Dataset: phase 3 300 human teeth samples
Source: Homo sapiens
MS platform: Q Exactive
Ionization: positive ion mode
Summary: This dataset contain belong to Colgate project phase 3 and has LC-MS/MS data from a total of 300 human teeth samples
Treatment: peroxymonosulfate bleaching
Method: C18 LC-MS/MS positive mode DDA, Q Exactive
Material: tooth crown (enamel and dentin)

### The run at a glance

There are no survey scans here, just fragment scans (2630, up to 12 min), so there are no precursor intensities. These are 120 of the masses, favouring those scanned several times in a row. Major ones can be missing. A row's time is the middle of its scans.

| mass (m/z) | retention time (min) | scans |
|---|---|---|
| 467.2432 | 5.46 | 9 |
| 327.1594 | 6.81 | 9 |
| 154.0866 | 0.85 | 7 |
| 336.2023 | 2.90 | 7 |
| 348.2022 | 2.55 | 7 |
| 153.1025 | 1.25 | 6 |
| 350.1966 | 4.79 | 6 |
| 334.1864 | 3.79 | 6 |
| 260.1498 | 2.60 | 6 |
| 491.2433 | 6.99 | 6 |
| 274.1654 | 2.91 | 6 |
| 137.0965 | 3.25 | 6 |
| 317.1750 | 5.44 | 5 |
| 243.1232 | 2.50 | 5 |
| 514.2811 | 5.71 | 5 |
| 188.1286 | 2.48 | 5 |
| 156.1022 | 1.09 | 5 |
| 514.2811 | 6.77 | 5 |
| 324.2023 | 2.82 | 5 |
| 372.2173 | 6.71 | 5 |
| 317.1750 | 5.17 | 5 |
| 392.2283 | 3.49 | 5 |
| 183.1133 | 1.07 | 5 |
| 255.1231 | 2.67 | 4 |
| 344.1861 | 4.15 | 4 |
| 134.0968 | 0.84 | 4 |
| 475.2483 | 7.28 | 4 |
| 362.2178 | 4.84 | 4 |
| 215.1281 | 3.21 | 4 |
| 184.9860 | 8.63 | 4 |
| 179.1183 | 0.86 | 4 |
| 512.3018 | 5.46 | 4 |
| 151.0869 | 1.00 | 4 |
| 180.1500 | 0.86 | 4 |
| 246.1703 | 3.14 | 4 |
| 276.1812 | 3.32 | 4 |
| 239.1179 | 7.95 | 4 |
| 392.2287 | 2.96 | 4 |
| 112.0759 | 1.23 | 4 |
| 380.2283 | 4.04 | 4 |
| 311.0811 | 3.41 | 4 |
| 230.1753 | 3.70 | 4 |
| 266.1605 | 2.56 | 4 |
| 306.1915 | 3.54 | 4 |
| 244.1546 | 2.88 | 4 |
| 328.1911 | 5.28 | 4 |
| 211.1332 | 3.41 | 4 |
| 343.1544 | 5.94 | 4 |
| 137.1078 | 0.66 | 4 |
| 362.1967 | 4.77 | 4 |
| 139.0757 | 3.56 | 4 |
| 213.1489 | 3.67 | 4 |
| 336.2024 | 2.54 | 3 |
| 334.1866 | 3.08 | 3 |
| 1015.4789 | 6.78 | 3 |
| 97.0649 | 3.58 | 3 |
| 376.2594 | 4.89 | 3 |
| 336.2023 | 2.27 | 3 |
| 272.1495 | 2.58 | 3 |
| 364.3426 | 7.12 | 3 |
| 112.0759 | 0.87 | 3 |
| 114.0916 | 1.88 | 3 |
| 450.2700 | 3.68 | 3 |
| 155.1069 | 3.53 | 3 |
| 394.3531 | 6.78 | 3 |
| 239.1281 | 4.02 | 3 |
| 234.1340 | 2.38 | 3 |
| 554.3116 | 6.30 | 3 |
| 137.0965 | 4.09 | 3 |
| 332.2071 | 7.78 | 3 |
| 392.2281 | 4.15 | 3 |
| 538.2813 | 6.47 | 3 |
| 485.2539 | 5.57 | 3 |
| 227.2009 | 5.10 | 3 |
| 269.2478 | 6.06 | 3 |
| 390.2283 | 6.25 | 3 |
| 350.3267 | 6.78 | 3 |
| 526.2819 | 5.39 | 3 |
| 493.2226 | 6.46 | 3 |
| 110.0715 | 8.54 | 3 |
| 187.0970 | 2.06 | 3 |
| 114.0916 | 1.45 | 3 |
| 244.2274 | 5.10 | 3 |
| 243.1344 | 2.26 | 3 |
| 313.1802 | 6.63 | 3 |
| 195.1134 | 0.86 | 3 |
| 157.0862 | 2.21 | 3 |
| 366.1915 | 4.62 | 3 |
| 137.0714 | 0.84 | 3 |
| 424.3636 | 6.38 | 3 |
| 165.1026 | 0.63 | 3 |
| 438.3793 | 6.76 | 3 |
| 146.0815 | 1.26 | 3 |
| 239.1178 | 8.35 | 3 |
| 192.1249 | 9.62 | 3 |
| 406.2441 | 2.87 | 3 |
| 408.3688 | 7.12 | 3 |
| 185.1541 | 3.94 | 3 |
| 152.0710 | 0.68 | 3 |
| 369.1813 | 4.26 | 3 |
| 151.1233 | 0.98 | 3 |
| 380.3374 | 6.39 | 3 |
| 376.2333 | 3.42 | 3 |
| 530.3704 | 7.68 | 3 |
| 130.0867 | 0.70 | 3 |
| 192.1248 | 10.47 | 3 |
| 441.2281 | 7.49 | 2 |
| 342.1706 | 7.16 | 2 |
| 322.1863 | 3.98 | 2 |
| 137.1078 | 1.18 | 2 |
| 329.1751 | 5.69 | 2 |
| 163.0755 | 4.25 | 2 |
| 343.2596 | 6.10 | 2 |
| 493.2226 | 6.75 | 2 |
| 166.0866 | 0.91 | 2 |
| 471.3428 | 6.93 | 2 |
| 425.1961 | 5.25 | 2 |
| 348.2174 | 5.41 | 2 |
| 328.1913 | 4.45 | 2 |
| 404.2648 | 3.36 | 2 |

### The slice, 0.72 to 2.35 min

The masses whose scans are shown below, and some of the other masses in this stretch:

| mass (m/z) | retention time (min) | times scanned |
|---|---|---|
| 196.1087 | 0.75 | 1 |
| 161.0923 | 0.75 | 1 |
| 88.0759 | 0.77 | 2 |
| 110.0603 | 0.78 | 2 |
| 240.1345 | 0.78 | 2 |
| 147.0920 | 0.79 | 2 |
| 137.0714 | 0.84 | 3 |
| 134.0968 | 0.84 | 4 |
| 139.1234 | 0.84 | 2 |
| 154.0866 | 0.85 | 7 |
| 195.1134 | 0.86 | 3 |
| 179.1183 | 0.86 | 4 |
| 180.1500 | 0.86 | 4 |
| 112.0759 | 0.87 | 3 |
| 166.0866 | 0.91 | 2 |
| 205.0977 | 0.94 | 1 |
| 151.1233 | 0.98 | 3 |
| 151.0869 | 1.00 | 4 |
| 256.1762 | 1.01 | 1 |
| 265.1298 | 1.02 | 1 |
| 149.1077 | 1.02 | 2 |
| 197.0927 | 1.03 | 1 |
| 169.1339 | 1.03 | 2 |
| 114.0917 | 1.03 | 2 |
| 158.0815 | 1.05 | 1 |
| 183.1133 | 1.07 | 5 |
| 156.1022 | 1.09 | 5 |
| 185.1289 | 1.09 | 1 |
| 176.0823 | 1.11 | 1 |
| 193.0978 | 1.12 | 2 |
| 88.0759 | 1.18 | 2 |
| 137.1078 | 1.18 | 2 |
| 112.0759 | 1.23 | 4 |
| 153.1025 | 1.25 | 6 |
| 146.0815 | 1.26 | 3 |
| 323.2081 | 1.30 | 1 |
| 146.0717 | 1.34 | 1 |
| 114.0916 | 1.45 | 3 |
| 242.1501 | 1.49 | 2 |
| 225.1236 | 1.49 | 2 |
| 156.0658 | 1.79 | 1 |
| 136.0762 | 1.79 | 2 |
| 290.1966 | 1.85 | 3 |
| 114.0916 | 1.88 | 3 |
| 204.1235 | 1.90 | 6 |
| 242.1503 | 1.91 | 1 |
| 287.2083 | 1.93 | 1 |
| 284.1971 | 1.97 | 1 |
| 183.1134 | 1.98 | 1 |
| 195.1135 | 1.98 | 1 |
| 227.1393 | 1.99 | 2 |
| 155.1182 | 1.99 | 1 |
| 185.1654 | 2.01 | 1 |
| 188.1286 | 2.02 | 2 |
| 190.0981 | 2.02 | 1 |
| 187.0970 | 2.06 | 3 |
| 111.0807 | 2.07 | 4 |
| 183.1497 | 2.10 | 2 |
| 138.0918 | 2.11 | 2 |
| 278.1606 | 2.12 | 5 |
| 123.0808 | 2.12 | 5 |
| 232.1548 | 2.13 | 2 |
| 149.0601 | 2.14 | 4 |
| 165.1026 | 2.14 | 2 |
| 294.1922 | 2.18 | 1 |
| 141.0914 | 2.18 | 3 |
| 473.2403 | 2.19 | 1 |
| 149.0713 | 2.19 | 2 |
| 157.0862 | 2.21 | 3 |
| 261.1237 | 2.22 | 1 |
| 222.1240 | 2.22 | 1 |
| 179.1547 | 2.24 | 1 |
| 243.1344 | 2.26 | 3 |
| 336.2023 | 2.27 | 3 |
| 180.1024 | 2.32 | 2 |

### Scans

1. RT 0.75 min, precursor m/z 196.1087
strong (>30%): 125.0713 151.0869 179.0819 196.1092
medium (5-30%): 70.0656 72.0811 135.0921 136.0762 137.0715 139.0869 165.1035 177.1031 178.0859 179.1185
Tentative composition C9H14N3O2+. (p = 0.89).
Fragment ions:
- m/z 70.0656 C4H8N+ (loss of C5H6N2O2)
- m/z 72.0811 C4H10N+ (loss of C5H4N2O2)
- m/z 125.0713 C6H9N2O+ (loss of C3H5NO)
- m/z 135.0921 C8H11N2+ (loss of CH3NO2)
- m/z 136.0762 C8H10NO+ (loss of CH4N2O)
- m/z 137.0715 C7H9N2O+ (loss of C2H5NO)
- m/z 139.0869 C7H11N2O+ (loss of C2H3NO)
- m/z 151.0869 C8H11N2O+ (loss of CH3NO)
- m/z 179.0819 C9H11N2O2+ (loss of NH3)
- m/z 196.1092 C9H14N3O2+ precursor

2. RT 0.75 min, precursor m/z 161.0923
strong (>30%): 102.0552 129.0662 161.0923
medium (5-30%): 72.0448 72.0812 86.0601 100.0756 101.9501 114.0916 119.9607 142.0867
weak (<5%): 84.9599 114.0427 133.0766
Likely formula C6H12N2O3 ([M+H]+, ion C6H13N2O3+). (p = 0.74).
Fragment ions:
- m/z 72.0448 C3H6NO+ (loss of C3H7NO2)
- m/z 72.0812 C4H10N+ (loss of C2H3NO3)
- m/z 86.0601 C4H8NO+ (loss of C2H5NO2)
- m/z 100.0756 C5H10NO+ (loss of CH3NO2)
- m/z 102.0552 C4H8NO2+ (loss of C2H5NO)
- m/z 129.0662 C5H9N2O2+ (loss of CH4O)
- m/z 161.0923 C6H13N2O3+ precursor

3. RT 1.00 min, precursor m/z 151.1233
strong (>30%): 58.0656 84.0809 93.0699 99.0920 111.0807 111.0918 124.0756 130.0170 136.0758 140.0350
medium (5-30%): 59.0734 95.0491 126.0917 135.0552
Composition C9H15N2+; not identified further. A better scan would help confirm this. Some main peaks are unassigned, so the spectrum may be mixed.

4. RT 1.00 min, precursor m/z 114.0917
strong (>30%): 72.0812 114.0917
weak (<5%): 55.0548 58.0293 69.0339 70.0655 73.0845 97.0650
Likely formula C6H11NO ([M+H]+, ion C6H12NO+). (p = 0.77).
Fragment ions:
- m/z 70.0655 C4H8N+ (loss of C2H4O)
- m/z 72.0812 C4H10N+ (loss of C2H2O)
- m/z 97.0650 C6H9O+ (loss of NH3)
- m/z 114.0917 C6H12NO+ precursor

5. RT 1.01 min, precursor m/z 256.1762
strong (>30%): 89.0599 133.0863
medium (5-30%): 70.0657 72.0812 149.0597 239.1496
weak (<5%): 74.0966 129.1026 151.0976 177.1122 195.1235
Tentatively pentaethylene glycol, OCCOCCOCCOCCOCCO (C10H22O6, [M+NH4]+). (p = 0.57). Likely class: Organooxygen compounds.
Structure candidates for C10H22O6 [M+NH4]+, most likely first:
- pentaethylene glycol, OCCOCCOCCOCCOCCO: 57%
- other: 43%
Fragment ions:
- m/z 89.0599 C4H9O2+
- m/z 133.0863 C6H13O3+
- m/z 177.1122 C8H17O4+
- m/z 195.1235 C8H19O5+ (loss of C2H7NO)
- m/z 239.1496 C10H23O6+ (loss of NH3)

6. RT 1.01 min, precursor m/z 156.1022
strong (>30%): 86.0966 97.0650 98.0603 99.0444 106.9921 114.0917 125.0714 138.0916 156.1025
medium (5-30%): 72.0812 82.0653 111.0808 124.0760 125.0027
Likely formula C8H13NO2 ([M+H]+, ion C8H14NO2+). (p = 0.84).
Fragment ions:
- m/z 72.0812 C4H10N+ (loss of C4H4O2)
- m/z 82.0653 C5H8N+ (loss of C3H6O2)
- m/z 86.0966 C5H12N+ (loss of C3H2O2)
- m/z 97.0650 C6H9O+ (loss of C2H5NO)
- m/z 98.0603 C5H8NO+ (loss of C3H6O)
- m/z 99.0444 C5H7O2+ (loss of C3H7N)
- m/z 111.0808 C7H11O+ (loss of CH3NO)
- m/z 114.0917 C6H12NO+ (loss of C2H2O)
- m/z 124.0760 C7H10NO+ (loss of CH4O)
- m/z 138.0916 C8H12NO+ (loss of H2O)
- m/z 156.1025 C8H14NO2+ precursor

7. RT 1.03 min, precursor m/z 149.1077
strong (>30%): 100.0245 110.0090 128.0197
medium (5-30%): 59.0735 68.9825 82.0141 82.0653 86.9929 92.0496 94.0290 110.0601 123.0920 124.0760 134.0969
Composition C9H13N2+; not identified further. A better scan would help confirm this. Some main peaks are unassigned, so the spectrum may be mixed.

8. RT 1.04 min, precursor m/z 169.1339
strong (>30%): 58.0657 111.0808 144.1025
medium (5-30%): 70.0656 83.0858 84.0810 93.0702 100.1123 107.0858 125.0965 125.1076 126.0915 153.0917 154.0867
Tentative composition C9H17N2O+. (p = 0.67).
Fragment ions:
- m/z 58.0657 C3H8N+ (loss of C6H9NO)
- m/z 70.0656 C4H8N+ (loss of C5H9NO)
- m/z 83.0858 C6H11+ (loss of C3H6N2O)
- m/z 84.0810 C5H10N+ (loss of C4H7NO)
- m/z 93.0702 C7H9+ (loss of C2H8N2O)
- m/z 100.1123 C6H14N+ (loss of C3H3NO)
- m/z 107.0858 C8H11+ (loss of CH6N2O)
- m/z 111.0808 C7H11O+ (loss of C2H6N2)
- m/z 125.0965 C8H13O+ (loss of CH4N2)
- m/z 125.1076 C7H13N2+ (loss of C2H4O)
- m/z 126.0915 C7H12NO+ (loss of C2H5N)

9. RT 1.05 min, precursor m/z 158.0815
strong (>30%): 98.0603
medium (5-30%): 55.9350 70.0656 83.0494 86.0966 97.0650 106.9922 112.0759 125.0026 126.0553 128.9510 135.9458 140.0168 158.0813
Likely formula C7H11NO3 ([M+H]+, ion C7H12NO3+). (p = 0.71).
Fragment ions:
- m/z 70.0656 C4H8N+ (loss of C3H4O3)
- m/z 83.0494 C5H7O+ (loss of C2H5NO2)
- m/z 86.0966 C5H12N+ (loss of C2O3)
- m/z 97.0650 C6H9O+ (loss of CH3NO2)
- m/z 98.0603 C5H8NO+ (loss of C2H4O2)
- m/z 112.0759 C6H10NO+ (loss of CH2O2)
- m/z 126.0553 C6H8NO2+ (loss of CH4O)
- m/z 158.0813 C7H12NO3+ precursor

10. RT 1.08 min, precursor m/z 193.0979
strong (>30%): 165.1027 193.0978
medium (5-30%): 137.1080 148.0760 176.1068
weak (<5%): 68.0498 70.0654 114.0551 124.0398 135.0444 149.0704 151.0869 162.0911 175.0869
Tentative composition C10H13N2O2+. (p = 0.86).
Structure candidates, most likely first:
- O=C1C2CCCN2C(=O)C2=CCCN12 as [M+H]+ (in silico): 13%
- Pelopurin A, O=C1C2CCCN2C(=O)C2(O)CCCN12 as [M+H-H2O]+: 4%
- other: 83%
Fragment ions:
- m/z 68.0498 C4H6N+ (loss of C6H7NO2)
- m/z 70.0654 C4H8N+ (loss of C6H5NO2)
- m/z 114.0551 C5H8NO2+ (loss of C5H5N)
- m/z 124.0398 C6H6NO2+ (loss of C4H7N)
- m/z 135.0444 C8H7O2+ (loss of C2H6N2)
- m/z 137.1080 C8H13N2+ (loss of C2O2)
- m/z 148.0760 C9H10NO+ (loss of CH3NO)
- m/z 149.0704 C8H9N2O+ (loss of C2H4O)
- m/z 151.0869 C8H11N2O+ (loss of C2H2O)
- m/z 165.1027 C9H13N2O+ (loss of CO)
- m/z 175.0869 C10H11N2O+ (loss of H2O)
- m/z 193.0978 C10H13N2O2+ precursor

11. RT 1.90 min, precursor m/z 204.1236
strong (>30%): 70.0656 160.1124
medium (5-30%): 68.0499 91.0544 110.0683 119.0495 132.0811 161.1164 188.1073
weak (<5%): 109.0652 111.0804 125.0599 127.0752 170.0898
Composition C9H18NO4+; not identified further. A better scan would help confirm this. (p = 0.98).
Fragment ions:
- m/z 91.0544 C7H7+
- m/z 109.0652 C7H9O+
- m/z 119.0495 C8H7O+
- m/z 127.0752 C7H11O2+ (loss of C2H7NO2)

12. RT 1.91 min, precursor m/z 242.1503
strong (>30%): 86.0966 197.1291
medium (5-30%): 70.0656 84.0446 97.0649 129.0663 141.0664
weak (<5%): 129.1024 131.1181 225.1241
Tentatively CC(C)CC1NC(=O)C(CCC(N)=O)NC1=O or a related isomer (C11H19N3O3, [M+H]+). (p = 0.50). Likely class: Carboxylic acids and derivatives.
Fragment ions:
- m/z 70.0656 C4H8N+ (loss of C7H12N2O3)
- m/z 84.0446 C4H6NO+ (loss of C7H14N2O2)
- m/z 86.0966 C5H12N+ (loss of C6H8N2O3)
- m/z 97.0649 C6H9O+ (loss of C5H11N3O2)
- m/z 129.0663 C5H9N2O2+ (loss of C6H11NO)
- m/z 141.0664 C6H9N2O2+ (loss of C5H11NO)
- m/z 197.1291 C10H17N2O2+ (loss of CH3NO)

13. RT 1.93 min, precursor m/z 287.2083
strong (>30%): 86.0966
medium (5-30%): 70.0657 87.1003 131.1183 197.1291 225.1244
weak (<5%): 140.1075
Ranked ion formulas (unconfirmed): C13H27N4O3+ 0.80. Top candidate: [M+H]+ of C13H26N4O3. Assuming C13H27N4O3+: fragment formulas: 197.1291 C10H17N2O2+, 131.1183 C6H15N2O+, 86.0966 C5H12N+, 70.0657 C4H8N+.

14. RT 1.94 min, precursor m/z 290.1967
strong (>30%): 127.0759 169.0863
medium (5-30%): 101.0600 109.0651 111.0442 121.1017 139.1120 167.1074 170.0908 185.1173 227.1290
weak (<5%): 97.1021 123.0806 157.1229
Tentative composition C14H28NO5+. Some main peaks are unassigned, so the spectrum may be mixed.

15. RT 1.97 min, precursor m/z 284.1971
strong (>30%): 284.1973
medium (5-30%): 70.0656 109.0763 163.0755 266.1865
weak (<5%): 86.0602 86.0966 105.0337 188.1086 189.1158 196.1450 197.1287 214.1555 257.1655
Tentative composition C14H26N3O3+. A better scan would help confirm this. (p = 0.85).
Fragment ions:
- m/z 70.0656 C4H8N+
- m/z 86.0602 C4H8NO+ (loss of C10H18N2O2)
- m/z 86.0966 C5H12N+ (loss of C9H14N2O3)
- m/z 105.0337 C7H5O+
- m/z 109.0763 C6H9N2+ (loss of C8H17NO3)
- m/z 189.1158 C12H15NO+•
- m/z 196.1450 C10H18N3O+ (loss of C4H8O2)
- m/z 197.1287 C10H17N2O2+ (loss of C4H9NO)
- m/z 214.1555 C10H20N3O2+ (loss of C4H6O)
- m/z 266.1865 C14H24N3O2+ (loss of H2O)
- m/z 284.1973 C14H26N3O3+ precursor

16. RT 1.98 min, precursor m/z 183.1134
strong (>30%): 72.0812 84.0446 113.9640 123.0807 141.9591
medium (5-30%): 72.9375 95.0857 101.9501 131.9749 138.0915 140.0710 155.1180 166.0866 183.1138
Composition C9H15N2O2+; not identified further. A better scan would help confirm this. (p = 0.95).
Fragment ions:
- m/z 72.0812 C4H10N+ (loss of C5H5NO2)
- m/z 84.0446 C4H6NO+ (loss of C5H9NO)
- m/z 95.0857 C7H11+ (loss of C2H4N2O2)
- m/z 138.0915 C8H12NO+ (loss of CH3NO)
- m/z 140.0710 C7H10NO2+ (loss of C2H5N)
- m/z 155.1180 C8H15N2O+ (loss of CO)
- m/z 166.0866 C9H12NO2+ (loss of NH3)
- m/z 183.1138 C9H15N2O2+ precursor

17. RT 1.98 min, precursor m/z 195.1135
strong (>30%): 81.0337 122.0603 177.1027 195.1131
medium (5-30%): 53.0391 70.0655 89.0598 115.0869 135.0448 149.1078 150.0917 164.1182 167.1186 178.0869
Likely formula C10H14N2O2 ([M+H]+, ion C10H15N2O2+). (p = 0.84).
Fragment ions:
- m/z 53.0391 C4H5+ (loss of C6H10N2O2)
- m/z 70.0655 C4H8N+ (loss of C6H7NO2)
- m/z 81.0337 C5H5O+ (loss of C5H10N2O)
- m/z 115.0869 C5H11N2O+ (loss of C5H4O)
- m/z 122.0603 C7H8NO+ (loss of C3H7NO)
- m/z 135.0448 C8H7O2+ (loss of C2H8N2)
- m/z 149.1078 C9H13N2+ (loss of CH2O2)
- m/z 150.0917 C9H12NO+ (loss of CH3NO)
- m/z 167.1186 C9H15N2O+ (loss of CO)
- m/z 177.1027 C10H13N2O+ (loss of H2O)
- m/z 178.0869 C10H12NO2+ (loss of NH3)
- m/z 195.1131 C10H15N2O2+ precursor

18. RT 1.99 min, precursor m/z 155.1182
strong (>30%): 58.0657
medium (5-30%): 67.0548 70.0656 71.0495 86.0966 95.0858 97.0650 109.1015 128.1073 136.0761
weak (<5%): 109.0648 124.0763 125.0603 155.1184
Likely formula C8H14N2O ([M+H]+, ion C8H15N2O+). (p = 0.76).
Fragment ions:
- m/z 58.0657 C3H8N+ (loss of C5H7NO)
- m/z 67.0548 C5H7+ (loss of C3H8N2O)
- m/z 70.0656 C4H8N+ (loss of C4H7NO)
- m/z 71.0495 C4H7O+ (loss of C4H8N2)
- m/z 86.0966 C5H12N+ (loss of C3H3NO)
- m/z 95.0858 C7H11+ (loss of CH4N2O)
- m/z 97.0650 C6H9O+ (loss of C2H6N2)
- m/z 109.0648 C7H9O+ (loss of CH6N2)
- m/z 128.1073 C7H14NO+ (loss of HCN)
- m/z 155.1184 C8H15N2O+ precursor

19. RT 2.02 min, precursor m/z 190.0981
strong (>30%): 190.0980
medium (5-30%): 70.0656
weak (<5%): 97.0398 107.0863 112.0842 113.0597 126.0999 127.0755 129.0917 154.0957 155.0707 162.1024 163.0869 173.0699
Tentative composition C10H12N3O+. Possibly formed in the source. (p = 0.77).
Fragment ions:
- m/z 70.0656 C4H8N+ (loss of C6H4N2O)
- m/z 97.0398 C4H5N2O+ (loss of C6H7N)
- m/z 107.0863 C8H11+ (loss of C2HN3O)
- m/z 162.1024 C9H12N3+ (loss of CO)
- m/z 163.0869 C9H11N2O+ (loss of HCN)
- m/z 190.0980 C10H12N3O+ precursor

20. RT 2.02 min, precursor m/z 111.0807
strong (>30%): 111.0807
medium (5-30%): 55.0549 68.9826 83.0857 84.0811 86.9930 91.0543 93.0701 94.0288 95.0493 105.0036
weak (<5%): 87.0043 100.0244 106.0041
Precursor loses H2O to 93.0701, CO to 83.0857. Fragments with one fitting formula: 95.0493 C6H7O+, 93.0701 C7H9+, 83.0857 C6H11+.

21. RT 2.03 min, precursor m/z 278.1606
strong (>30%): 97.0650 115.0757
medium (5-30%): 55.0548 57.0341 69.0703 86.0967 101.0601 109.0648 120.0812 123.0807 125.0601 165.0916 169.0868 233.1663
Composition C12H24NO6+; not identified further. A better scan would help confirm this. (p = 0.91).
Fragment ions:
- m/z 55.0548 C4H7+
- m/z 57.0341 C3H5O+
- m/z 69.0703 C5H9+
- m/z 97.0650 C6H9O+ (loss of C6H15NO5)
- m/z 101.0601 C5H9O2+ (loss of C7H15NO4)
- m/z 109.0648 C7H9O+
- m/z 115.0757 C6H11O2+ (loss of C6H13NO4)
- m/z 125.0601 C7H9O2+
- m/z 165.0916 C10H13O2+
- m/z 169.0868 C9H13O3+

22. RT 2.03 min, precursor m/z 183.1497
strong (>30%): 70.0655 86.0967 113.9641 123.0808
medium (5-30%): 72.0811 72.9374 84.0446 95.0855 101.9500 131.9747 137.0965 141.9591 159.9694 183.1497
Tentative composition C10H19N2O+. (p = 0.87).
Fragment ions:
- m/z 70.0655 C4H8N+ (loss of C6H11NO)
- m/z 72.0811 C4H10N+ (loss of C6H9NO)
- m/z 84.0446 C4H6NO+ (loss of C6H13N)
- m/z 86.0967 C5H12N+ (loss of C5H7NO)
- m/z 95.0855 C7H11+ (loss of C3H8N2O)
- m/z 137.0965 C9H13O+ (loss of CH6N2)
- m/z 183.1497 C10H19N2O+ precursor

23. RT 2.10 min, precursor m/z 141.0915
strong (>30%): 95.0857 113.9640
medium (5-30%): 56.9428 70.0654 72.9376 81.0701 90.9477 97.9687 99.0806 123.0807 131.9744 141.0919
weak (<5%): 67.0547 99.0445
Likely formula C8H12O2 ([M+H]+, ion C8H13O2+). Some main peaks are unassigned, so the spectrum may be mixed.

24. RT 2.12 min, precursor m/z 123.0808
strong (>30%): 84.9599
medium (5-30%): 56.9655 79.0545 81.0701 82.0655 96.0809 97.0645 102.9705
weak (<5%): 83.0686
Tentative composition C8H11O+. A better scan would help confirm this. Some main peaks are unassigned, so the spectrum may be mixed.

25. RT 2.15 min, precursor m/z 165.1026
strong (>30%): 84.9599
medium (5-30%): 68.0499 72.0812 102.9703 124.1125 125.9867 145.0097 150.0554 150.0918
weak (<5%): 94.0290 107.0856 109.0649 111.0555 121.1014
Tentative composition C9H13N2O+. A better scan would help confirm this. Some main peaks are unassigned, so the spectrum may be mixed.

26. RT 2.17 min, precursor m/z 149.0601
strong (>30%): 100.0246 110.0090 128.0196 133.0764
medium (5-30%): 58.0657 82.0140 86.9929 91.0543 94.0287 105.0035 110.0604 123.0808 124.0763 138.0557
Composition C9H9O2+; not identified further. A better scan would help confirm this. Some main peaks are unassigned, so the spectrum may be mixed.

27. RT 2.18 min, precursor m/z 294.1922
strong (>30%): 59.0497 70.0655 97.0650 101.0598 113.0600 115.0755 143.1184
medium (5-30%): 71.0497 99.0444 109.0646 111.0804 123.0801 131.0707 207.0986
Tentative composition C13H28NO6+. A better scan would help confirm this. (p = 0.71).
Fragment ions:
- m/z 59.0497 C3H7O+
- m/z 71.0497 C4H7O+
- m/z 97.0650 C6H9O+
- m/z 99.0444 C5H7O2+
- m/z 101.0598 C5H9O2+ (loss of C8H19NO4)
- m/z 109.0646 C7H9O+
- m/z 111.0804 C7H11O+
- m/z 113.0600 C6H9O2+
- m/z 115.0755 C6H11O2+ (loss of C7H17NO4)
- m/z 131.0707 C6H11O3+ (loss of C7H17NO3)

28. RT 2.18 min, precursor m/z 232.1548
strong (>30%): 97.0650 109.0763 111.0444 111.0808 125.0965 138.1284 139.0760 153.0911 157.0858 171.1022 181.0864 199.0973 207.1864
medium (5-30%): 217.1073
Tentative composition C11H22NO4+. (p = 0.84).
Fragment ions:
- m/z 97.0650 C6H9O+ (loss of C5H13NO3)
- m/z 111.0444 C6H7O2+
- m/z 111.0808 C7H11O+ (loss of C4H11NO3)
- m/z 125.0965 C8H13O+ (loss of C3H9NO3)
- m/z 139.0760 C8H11O2+
- m/z 153.0911 C9H13O2+
- m/z 157.0858 C8H13O3+ (loss of C3H9NO)
- m/z 171.1022 C9H15O3+ (loss of C2H7NO)

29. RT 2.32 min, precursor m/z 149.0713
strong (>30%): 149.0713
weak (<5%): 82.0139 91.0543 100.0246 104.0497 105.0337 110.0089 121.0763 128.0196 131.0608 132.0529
Composition C8H9N2O+; not identified further. A better scan would help confirm this.

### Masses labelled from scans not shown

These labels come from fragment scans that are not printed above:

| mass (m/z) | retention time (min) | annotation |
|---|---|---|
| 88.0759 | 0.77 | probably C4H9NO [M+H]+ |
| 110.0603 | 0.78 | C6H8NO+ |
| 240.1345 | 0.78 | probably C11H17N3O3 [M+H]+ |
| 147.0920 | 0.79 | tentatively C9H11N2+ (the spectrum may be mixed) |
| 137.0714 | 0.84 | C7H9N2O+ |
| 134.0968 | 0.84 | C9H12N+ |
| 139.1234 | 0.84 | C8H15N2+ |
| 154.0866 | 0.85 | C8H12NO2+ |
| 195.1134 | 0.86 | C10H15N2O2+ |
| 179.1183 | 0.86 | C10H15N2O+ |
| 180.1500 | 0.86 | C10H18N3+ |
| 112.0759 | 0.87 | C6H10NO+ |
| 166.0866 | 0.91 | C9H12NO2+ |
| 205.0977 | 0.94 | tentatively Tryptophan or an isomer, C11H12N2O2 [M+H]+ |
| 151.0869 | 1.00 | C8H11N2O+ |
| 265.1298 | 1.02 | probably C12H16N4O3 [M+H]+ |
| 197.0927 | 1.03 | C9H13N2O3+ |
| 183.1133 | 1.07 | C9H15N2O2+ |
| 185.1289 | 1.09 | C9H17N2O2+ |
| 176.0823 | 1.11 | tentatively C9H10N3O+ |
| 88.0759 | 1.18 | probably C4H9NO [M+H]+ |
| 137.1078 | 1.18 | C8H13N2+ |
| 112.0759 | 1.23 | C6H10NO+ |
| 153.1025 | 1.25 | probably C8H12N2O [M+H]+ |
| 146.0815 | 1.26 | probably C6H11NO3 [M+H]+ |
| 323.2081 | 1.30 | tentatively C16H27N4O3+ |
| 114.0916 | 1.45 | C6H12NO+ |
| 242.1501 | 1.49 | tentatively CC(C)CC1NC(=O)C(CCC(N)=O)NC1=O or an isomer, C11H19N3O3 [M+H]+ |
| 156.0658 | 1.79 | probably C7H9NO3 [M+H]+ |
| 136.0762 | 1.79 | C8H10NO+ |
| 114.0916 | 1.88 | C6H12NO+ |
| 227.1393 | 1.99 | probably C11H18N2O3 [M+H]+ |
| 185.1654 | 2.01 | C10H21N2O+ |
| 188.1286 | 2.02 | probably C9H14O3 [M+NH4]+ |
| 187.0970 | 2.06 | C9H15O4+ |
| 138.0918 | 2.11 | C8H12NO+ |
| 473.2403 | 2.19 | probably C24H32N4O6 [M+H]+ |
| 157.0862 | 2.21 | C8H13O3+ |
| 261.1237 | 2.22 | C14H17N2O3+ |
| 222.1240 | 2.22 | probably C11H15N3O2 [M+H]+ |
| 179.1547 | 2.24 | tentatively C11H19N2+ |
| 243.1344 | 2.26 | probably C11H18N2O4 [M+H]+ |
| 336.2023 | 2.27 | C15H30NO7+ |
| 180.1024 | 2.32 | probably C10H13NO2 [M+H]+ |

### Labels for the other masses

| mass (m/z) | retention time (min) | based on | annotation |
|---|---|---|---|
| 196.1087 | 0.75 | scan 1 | tentatively C9H14N3O2+ |
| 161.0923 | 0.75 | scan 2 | probably C6H12N2O3 [M+H]+ |
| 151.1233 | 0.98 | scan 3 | probably C9H15N2+ (the spectrum may be mixed) |
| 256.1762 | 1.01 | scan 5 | tentatively pentaethylene glycol, C10H22O6 [M+NH4]+, usually a lab contaminant |
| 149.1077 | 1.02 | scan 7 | probably C9H13N2+ (the spectrum may be mixed) |
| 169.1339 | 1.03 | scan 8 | tentatively C9H17N2O+ |
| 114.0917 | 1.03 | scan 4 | probably C6H11NO [M+H]+ |
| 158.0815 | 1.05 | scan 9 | probably C7H11NO3 [M+H]+ |
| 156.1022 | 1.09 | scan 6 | probably C8H13NO2 [M+H]+ |
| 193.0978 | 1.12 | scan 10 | tentatively C10H13N2O2+ |
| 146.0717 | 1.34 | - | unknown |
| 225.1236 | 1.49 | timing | probably [M+H-NH3]+ of the molecule that gives 242.1501 (tentatively CC(C)CC1NC(=O)C(CCC(N)=O)NC1=O or an isomer) |
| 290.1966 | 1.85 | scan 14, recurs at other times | tentatively C14H28NO5+ (the spectrum may be mixed) (perhaps background, or a peak's tail) |
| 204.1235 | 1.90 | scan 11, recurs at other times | probably C9H18NO4+ (perhaps background, or a peak's tail) |
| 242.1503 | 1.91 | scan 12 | tentatively CC(C)CC1NC(=O)C(CCC(N)=O)NC1=O or an isomer, C11H19N3O3 [M+H]+ |
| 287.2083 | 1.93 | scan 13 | unknown |
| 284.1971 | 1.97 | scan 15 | tentatively C14H26N3O3+ |
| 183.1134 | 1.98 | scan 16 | probably C9H15N2O2+ |
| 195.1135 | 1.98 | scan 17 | probably C10H14N2O2 [M+H]+ |
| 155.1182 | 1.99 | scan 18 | probably C8H14N2O [M+H]+ |
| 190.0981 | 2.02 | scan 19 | tentatively C10H12N3O+ |
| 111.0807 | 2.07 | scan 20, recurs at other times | unknown (perhaps background, or a peak's tail) |
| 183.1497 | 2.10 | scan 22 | tentatively C10H19N2O+ |
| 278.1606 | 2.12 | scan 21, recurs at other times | probably C12H24NO6+ (perhaps background, or a peak's tail) |
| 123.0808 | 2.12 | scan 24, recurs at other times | tentatively C8H11O+ (the spectrum may be mixed) (perhaps background, or a peak's tail) |
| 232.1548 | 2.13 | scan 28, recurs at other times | tentatively C11H22NO4+ (perhaps background, or a peak's tail) |
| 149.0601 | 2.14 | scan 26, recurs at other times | probably C9H9O2+ (the spectrum may be mixed) (perhaps background, or a peak's tail) |
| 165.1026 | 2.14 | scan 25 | tentatively C9H13N2O+ (the spectrum may be mixed) |
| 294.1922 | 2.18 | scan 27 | tentatively C13H28NO6+ |
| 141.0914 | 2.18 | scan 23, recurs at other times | probably C8H12O2 [M+H]+ (the spectrum may be mixed) (perhaps background, or a peak's tail) |
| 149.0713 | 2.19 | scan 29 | probably C8H9N2O+ |

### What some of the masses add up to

- At 1.49 min, 2 masses probably come from one molecule, tentatively CC(C)CC1NC(=O)C(CCC(N)=O)NC1=O or an isomer (C11H19N3O3): 242.1501 [M+H]+ and 225.1236 [M+H-NH3]+.